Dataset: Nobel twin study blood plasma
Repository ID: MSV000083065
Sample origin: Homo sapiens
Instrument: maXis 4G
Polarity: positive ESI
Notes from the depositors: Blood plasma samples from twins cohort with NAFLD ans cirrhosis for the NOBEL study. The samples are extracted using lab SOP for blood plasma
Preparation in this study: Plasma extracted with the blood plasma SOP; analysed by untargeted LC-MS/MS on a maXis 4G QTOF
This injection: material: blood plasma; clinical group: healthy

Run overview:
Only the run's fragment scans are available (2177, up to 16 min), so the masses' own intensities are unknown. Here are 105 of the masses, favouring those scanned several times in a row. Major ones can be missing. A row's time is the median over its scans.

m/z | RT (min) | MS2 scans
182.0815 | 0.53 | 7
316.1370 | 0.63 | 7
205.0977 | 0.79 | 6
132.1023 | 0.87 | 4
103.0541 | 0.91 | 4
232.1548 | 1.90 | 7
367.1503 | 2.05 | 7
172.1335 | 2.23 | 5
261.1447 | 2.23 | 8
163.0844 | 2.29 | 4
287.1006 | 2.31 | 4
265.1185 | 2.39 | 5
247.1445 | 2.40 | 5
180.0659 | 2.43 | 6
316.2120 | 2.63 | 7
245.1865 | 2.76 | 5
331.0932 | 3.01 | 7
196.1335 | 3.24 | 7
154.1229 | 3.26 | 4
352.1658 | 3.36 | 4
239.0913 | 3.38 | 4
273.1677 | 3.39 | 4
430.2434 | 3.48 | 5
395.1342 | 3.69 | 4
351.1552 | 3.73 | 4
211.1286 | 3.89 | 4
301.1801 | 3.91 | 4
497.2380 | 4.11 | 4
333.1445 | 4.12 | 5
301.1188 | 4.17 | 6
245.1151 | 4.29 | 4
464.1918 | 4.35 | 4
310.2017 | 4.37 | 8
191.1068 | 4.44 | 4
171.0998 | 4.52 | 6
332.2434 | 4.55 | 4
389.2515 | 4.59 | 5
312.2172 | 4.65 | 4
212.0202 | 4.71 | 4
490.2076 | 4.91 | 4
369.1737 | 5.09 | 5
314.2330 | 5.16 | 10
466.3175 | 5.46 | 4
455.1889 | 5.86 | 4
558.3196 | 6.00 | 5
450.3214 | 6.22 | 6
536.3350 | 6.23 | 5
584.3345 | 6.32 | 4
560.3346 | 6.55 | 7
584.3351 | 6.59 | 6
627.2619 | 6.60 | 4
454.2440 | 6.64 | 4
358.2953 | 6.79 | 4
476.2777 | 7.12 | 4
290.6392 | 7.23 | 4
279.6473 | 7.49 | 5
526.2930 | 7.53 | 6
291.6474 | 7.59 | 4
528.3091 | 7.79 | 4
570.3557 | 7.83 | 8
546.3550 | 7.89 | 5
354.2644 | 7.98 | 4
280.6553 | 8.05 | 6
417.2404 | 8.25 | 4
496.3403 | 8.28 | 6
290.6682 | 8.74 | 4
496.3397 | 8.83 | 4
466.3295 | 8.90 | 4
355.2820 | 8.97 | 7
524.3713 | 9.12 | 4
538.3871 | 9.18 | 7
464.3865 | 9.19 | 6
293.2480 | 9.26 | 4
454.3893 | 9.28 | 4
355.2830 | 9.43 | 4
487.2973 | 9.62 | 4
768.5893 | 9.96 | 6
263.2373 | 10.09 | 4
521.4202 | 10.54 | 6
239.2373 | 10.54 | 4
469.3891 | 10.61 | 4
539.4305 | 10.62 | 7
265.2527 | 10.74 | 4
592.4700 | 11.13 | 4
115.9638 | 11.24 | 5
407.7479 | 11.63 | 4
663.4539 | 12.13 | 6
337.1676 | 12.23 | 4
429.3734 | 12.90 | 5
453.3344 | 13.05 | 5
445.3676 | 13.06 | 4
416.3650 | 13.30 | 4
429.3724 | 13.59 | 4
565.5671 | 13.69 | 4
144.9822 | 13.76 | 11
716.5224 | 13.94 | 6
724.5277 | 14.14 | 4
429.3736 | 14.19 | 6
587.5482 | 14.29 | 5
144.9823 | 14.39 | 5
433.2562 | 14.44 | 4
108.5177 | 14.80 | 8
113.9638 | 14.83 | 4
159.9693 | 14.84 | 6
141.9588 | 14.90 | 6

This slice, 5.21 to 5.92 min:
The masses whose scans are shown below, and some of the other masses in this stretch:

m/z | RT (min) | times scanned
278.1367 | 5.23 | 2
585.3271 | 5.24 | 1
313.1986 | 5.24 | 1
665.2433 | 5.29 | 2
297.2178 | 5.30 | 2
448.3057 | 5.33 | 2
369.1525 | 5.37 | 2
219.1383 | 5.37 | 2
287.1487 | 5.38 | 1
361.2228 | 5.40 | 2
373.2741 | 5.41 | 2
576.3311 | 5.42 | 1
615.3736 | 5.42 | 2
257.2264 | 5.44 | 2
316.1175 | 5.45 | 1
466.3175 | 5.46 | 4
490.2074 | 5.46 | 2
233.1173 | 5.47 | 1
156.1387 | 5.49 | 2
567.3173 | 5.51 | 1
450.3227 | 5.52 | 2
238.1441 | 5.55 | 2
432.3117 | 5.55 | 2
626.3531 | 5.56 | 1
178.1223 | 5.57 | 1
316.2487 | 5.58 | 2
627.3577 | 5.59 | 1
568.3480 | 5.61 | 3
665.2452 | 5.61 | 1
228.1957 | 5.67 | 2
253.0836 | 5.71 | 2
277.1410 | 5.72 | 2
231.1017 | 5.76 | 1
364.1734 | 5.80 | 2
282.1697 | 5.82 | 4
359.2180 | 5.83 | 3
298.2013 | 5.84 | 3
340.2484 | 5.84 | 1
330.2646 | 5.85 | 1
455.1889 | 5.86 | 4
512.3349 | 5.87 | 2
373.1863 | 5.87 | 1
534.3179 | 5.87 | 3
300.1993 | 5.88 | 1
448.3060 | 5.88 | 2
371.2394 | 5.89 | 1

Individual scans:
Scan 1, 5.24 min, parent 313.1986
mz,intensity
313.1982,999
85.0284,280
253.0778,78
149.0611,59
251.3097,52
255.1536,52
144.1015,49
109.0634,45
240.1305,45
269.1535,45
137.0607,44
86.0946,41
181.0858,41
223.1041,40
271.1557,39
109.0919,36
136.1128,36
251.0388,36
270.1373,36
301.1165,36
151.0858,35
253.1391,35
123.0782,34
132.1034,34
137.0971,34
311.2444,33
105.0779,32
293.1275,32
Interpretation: Fragments with one fitting formula: 85.0284 C4H5O2+.

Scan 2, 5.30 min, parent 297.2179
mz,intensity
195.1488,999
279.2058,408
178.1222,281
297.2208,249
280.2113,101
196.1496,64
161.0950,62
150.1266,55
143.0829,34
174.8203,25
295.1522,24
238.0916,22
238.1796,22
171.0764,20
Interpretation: The ion is C16H29N2O3+.
Assigned peaks:
  297.2208: C16H29N2O3+ precursor
  279.2058: C16H27N2O2+ (loss of H2O)
  195.1488: C11H19N2O+
  178.1222: C11H16NO+

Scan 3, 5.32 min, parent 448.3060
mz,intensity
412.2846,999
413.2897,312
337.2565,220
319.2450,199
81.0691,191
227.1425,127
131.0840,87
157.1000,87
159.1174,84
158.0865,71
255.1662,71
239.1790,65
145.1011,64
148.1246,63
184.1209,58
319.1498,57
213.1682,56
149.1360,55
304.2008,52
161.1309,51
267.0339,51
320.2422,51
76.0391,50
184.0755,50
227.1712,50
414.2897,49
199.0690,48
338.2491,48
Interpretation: The ion is C26H42NO5+. Likely class: Steroids and steroid derivatives.
Assigned peaks:
  412.2846: C26H38NO3+ (loss of 2 H2O)
  338.2491: C23H32NO+
  320.2422: C16H34NO5+
  239.1790: C18H23+
  227.1425: C16H19O+
  184.0755: C12H10NO+
  159.1174: C12H15+
  145.1011: C11H13+
  81.0691: C6H9+
  76.0391: C2H6NO2+

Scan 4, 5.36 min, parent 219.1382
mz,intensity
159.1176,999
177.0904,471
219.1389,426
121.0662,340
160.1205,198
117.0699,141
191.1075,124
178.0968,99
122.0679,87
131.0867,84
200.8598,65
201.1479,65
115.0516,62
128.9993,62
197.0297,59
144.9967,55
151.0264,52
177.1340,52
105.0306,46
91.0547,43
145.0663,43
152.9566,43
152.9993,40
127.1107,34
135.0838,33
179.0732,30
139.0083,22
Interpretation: Tentative composition C14H19O2+. This ion alone may not settle the call.
Assigned peaks:
  219.1389: C14H19O2+ precursor
  191.1075: C12H15O2+ (loss of C2H4)
  177.0904: C11H13O2+ (loss of C3H6)
  159.1176: C12H15+ (loss of C2H4O2)
  117.0699: C9H9+
  91.0547: C7H7+

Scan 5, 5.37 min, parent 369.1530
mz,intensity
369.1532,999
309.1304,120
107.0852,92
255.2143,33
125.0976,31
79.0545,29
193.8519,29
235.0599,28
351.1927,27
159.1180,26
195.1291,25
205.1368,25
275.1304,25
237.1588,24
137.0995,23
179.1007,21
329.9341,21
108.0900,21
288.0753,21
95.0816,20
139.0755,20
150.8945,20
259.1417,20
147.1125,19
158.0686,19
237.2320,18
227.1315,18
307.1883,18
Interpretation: Tentative composition C16H26NaO8+. A better scan would help confirm this.

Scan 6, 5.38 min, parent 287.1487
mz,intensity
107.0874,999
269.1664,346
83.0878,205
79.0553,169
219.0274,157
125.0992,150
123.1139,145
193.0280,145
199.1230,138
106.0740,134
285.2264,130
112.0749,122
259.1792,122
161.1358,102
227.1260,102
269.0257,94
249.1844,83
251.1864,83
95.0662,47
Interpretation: Tentative composition C14H23O6+. May be an in-source fragment. Much of the strong signal is not assigned to this ion.

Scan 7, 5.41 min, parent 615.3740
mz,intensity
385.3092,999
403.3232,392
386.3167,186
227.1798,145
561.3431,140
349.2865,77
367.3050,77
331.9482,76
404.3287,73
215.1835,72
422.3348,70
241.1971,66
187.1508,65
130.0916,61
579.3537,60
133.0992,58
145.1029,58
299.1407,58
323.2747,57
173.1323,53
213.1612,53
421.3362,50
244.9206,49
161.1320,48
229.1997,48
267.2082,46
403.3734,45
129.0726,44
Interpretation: Ion C32H55O11+, likely [M+H]+ of C32H54O11; structure open. Likely class: Steroids and steroid derivatives.
Assigned peaks:
  579.3537: C32H51O9+ (loss of 2 H2O)
  561.3431: C32H49O8+ (loss of 3 H2O)
  386.3167: C26H42O2+•
  385.3092: C26H41O2+
  227.1798: C17H23+
  173.1323: C13H17+
  161.1320: C12H17+

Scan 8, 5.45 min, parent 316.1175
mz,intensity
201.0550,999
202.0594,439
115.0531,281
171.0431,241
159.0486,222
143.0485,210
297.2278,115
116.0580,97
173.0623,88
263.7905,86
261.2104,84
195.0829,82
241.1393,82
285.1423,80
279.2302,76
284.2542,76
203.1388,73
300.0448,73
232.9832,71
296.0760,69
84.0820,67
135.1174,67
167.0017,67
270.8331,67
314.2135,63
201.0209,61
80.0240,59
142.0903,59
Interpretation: The ion is C17H18NO5+.
Assigned peaks:
  201.0550: C12H9O3+
  171.0431: C11H7O2+
  143.0485: C10H7O+

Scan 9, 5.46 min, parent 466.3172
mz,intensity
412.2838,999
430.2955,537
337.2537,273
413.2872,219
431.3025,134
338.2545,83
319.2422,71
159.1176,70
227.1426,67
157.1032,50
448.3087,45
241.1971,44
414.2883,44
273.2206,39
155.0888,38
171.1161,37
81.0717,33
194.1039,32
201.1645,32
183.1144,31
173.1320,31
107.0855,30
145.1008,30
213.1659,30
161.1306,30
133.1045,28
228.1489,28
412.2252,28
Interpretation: Putatively glycocholic acid (C26H43NO6, [M+H]+): CC(CCC(=O)NCC(=O)O)C1CCC2C3C(O)CC4CC(O)CCC4(C)C3CC(O)C12C. (Lipids and lipid-like molecules > Steroids and steroid derivatives).
Assigned peaks:
  431.3025: C26H41NO4+•
  430.2955: C26H40NO4+ (loss of 2 H2O)
  412.2838: C26H38NO3+ (loss of 3 H2O)
  337.2537: C24H33O+
  319.2422: C24H31+
  227.1426: C16H19O+
  201.1645: C15H21+
  173.1320: C13H17+
  171.1161: C13H15+
  159.1176: C12H15+

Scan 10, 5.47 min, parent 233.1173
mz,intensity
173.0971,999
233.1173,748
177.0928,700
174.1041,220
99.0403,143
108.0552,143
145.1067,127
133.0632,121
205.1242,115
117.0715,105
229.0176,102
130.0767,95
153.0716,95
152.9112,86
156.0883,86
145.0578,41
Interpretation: The ion is C14H17O3+. A better scan would help confirm this.

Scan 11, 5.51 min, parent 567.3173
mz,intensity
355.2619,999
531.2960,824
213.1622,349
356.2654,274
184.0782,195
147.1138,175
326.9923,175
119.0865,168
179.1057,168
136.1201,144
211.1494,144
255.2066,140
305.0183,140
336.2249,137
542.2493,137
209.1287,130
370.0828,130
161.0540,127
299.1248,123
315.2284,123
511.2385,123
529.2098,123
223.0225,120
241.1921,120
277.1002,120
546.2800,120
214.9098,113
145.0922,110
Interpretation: Tentative composition C30H47O10+. A better scan would help confirm this. Much of the strong signal is not assigned to this ion.

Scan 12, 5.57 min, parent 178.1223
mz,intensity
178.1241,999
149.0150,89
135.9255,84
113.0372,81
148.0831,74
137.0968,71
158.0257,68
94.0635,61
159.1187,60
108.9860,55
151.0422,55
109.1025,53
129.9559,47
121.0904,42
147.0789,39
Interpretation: Tentative composition C11H16NO+. A better scan would help confirm this.

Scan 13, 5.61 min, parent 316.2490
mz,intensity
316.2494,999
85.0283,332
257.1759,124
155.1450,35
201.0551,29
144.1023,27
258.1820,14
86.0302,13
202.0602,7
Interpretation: Level 3: CAR 10:0 | C17H33NO4 | [M+H]+. The spectrum gives chain length, not branching or attachment site.
Assigned peaks:
  316.2494: C17H34NO4+ precursor
  144.1023: C7H14NO2+
  85.0283: C4H5O2+

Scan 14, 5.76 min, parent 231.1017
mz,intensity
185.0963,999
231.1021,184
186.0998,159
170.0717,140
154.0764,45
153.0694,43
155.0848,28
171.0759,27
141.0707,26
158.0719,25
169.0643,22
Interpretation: Ion C14H15O3+, likely [M+H]+ of C14H14O3; structure open. Likely class: Naphthalenes.
Assigned peaks:
  231.1021: C14H15O3+ precursor
  185.0963: C13H13O+ (loss of CH2O2)
  170.0717: C12H10O+•
  153.0694: C12H9+ (loss of C2H6O3)

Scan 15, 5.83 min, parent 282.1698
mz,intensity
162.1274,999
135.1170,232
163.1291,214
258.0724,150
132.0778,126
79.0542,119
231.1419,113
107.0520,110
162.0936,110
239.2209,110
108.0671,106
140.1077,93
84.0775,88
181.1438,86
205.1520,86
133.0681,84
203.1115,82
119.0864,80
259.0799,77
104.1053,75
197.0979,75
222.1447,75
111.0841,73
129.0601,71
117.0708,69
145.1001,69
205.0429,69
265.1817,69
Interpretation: The ion is C15H24NO4+.
Assigned peaks:
  162.1274: C11H16N+
  140.1077: C8H14NO+
  135.1170: C10H15+
  119.0864: C9H11+
  117.0708: C9H9+
  79.0542: C6H7+
Possible structures for C15H23NO4 [M+H]+ (probability):
  CC(=O)OC1CC2(CC1OC(C)=O)C1CCC(C1)C2N (0.05)
  11-azaartemisinin, CC1CCC2C(C)C(O)=NC3OC4(C)CCC1C32OO4 (0.03)
  Cycloheximide, CC1CC(C)C(=O)C(C(O)CC2CC(=O)NC(=O)C2)C1 (0.03)
  none of these (0.89)

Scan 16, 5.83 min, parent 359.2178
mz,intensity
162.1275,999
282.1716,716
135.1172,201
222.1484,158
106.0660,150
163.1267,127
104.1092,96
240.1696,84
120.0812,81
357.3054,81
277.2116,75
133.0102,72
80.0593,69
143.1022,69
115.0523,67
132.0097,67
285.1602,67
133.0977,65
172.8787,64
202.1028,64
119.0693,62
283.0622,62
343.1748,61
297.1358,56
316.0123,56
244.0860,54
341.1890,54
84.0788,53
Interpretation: Tentative composition C17H31N2O6+.
Assigned peaks:
  277.2116: C13H29N2O4+ (loss of C4H2O2)
  222.1484: C13H20NO2+
  162.1275: C11H16N+
  135.1172: C10H15+
  133.0977: C5H13N2O2+
  120.0812: C8H10N+
  119.0693: C5H11O3+
  106.0660: C7H8N+

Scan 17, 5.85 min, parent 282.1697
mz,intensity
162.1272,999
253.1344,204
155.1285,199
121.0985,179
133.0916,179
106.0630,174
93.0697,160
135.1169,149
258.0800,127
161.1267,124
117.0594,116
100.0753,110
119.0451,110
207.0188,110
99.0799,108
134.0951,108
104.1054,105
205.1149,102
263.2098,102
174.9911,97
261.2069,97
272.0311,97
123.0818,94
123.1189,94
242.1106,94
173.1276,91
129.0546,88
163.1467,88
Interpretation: The ion is C15H24NO4+. A better scan would help confirm this.

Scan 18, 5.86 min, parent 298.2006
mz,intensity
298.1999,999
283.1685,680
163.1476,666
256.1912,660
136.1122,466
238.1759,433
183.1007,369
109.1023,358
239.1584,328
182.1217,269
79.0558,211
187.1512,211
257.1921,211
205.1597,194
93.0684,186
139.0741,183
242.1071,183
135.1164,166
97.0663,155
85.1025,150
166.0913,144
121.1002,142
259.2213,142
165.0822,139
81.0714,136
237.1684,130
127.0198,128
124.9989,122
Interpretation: The ion is C16H28NO4+. A better scan would help confirm this.

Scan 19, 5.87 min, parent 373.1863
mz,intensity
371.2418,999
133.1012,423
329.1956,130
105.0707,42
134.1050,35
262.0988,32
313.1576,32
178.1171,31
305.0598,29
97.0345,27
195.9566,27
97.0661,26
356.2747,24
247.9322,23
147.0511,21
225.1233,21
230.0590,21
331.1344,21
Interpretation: Precursor loses CO2 to 329.1956. Fragments with one fitting formula: 133.1012 C10H13+.

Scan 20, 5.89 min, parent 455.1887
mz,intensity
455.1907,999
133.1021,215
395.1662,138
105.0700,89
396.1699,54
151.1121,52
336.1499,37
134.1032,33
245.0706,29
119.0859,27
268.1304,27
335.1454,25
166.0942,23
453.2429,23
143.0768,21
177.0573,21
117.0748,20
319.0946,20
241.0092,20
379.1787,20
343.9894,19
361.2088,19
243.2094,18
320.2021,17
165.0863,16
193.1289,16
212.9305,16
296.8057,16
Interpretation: Tentative composition C20H32NaO10+.
Assigned peaks:
  455.1907: C20H32NaO10+ precursor
  335.1454: C16H24NaO6+
  268.1304: C14H20O5+•
  151.1121: C10H15O+
  133.1021: C10H13+
  119.0859: C9H11+
  105.0700: C8H9+

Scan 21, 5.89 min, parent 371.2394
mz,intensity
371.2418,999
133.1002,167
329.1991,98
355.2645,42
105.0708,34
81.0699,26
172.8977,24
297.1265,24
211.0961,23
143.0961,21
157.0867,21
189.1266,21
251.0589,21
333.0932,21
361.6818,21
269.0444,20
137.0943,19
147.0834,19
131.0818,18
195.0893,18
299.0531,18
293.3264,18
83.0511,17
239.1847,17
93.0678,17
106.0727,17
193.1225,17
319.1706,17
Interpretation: Fragments with one fitting formula: 131.0818 C5H11N2O2+, 81.0699 C6H9+.

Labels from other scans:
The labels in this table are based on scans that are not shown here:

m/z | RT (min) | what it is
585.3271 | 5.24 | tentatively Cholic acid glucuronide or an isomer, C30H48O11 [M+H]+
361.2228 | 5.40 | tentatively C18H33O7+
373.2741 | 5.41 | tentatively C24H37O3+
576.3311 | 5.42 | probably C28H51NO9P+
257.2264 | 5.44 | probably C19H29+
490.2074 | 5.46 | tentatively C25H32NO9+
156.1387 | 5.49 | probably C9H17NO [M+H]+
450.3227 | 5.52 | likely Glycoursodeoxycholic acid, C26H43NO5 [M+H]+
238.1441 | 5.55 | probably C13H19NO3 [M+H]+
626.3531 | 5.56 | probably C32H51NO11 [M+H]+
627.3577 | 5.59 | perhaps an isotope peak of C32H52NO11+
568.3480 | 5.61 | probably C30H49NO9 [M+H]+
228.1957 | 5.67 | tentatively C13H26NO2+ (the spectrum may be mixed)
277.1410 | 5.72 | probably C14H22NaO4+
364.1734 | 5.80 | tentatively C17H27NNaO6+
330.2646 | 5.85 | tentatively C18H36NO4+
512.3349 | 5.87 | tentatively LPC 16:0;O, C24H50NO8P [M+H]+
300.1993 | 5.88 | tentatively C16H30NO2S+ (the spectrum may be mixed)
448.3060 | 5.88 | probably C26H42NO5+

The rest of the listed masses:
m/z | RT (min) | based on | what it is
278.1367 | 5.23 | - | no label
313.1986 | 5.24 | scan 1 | no label
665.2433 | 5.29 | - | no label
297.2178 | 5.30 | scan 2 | C16H29N2O3+
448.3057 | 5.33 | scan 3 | C26H42NO5+
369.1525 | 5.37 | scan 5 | tentatively C16H26NaO8+
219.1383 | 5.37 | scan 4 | tentatively C14H19O2+
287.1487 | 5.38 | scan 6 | tentatively C14H23O6+ (the spectrum may be mixed)
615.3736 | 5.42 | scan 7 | probably C32H54O11 [M+H]+
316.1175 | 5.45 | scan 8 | C17H18NO5+
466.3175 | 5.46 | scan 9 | putatively glycocholic acid, C26H43NO6 [M+H]+
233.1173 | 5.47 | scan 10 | probably C14H17O3+
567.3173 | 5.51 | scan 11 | tentatively C30H47O10+ (the spectrum may be mixed)
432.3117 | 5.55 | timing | probably [M+H-H2O]+ of the molecule that gives 450.3227 (likely Glycoursodeoxycholic acid)
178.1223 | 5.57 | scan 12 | tentatively C11H16NO+
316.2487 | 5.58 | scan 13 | CAR 10:0, C17H33NO4 [M+H]+
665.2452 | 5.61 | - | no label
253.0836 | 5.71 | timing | probably [M+Na]+ of the molecule that gives 231.1017 (C14H14O3)
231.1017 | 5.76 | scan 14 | probably C14H14O3 [M+H]+
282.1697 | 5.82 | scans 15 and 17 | C15H24NO4+
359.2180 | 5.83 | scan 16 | tentatively C17H31N2O6+
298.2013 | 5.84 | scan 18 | probably C16H28NO4+
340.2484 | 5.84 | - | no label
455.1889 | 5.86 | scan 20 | tentatively C20H32NaO10+
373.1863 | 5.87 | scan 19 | no label
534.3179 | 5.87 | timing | probably [M+Na]+ of the molecule that gives 512.3349 (tentatively LPC 16:0;O)
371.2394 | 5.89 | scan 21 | no label

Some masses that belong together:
- At 5.52 min, 2 masses probably come from one molecule, likely Glycoursodeoxycholic acid (C26H43NO5): 450.3227 [M+H]+ and 432.3117 [M+H-H2O]+.
- At 5.76 min, 2 masses probably come from one molecule, C14H14O3: 231.1017 [M+H]+ and 253.0836 [M+Na]+.
- At 5.87 min, 2 masses probably come from one molecule, tentatively LPC 16:0;O (C24H50NO8P): 512.3349 [M+H]+ and 534.3179 [M+Na]+.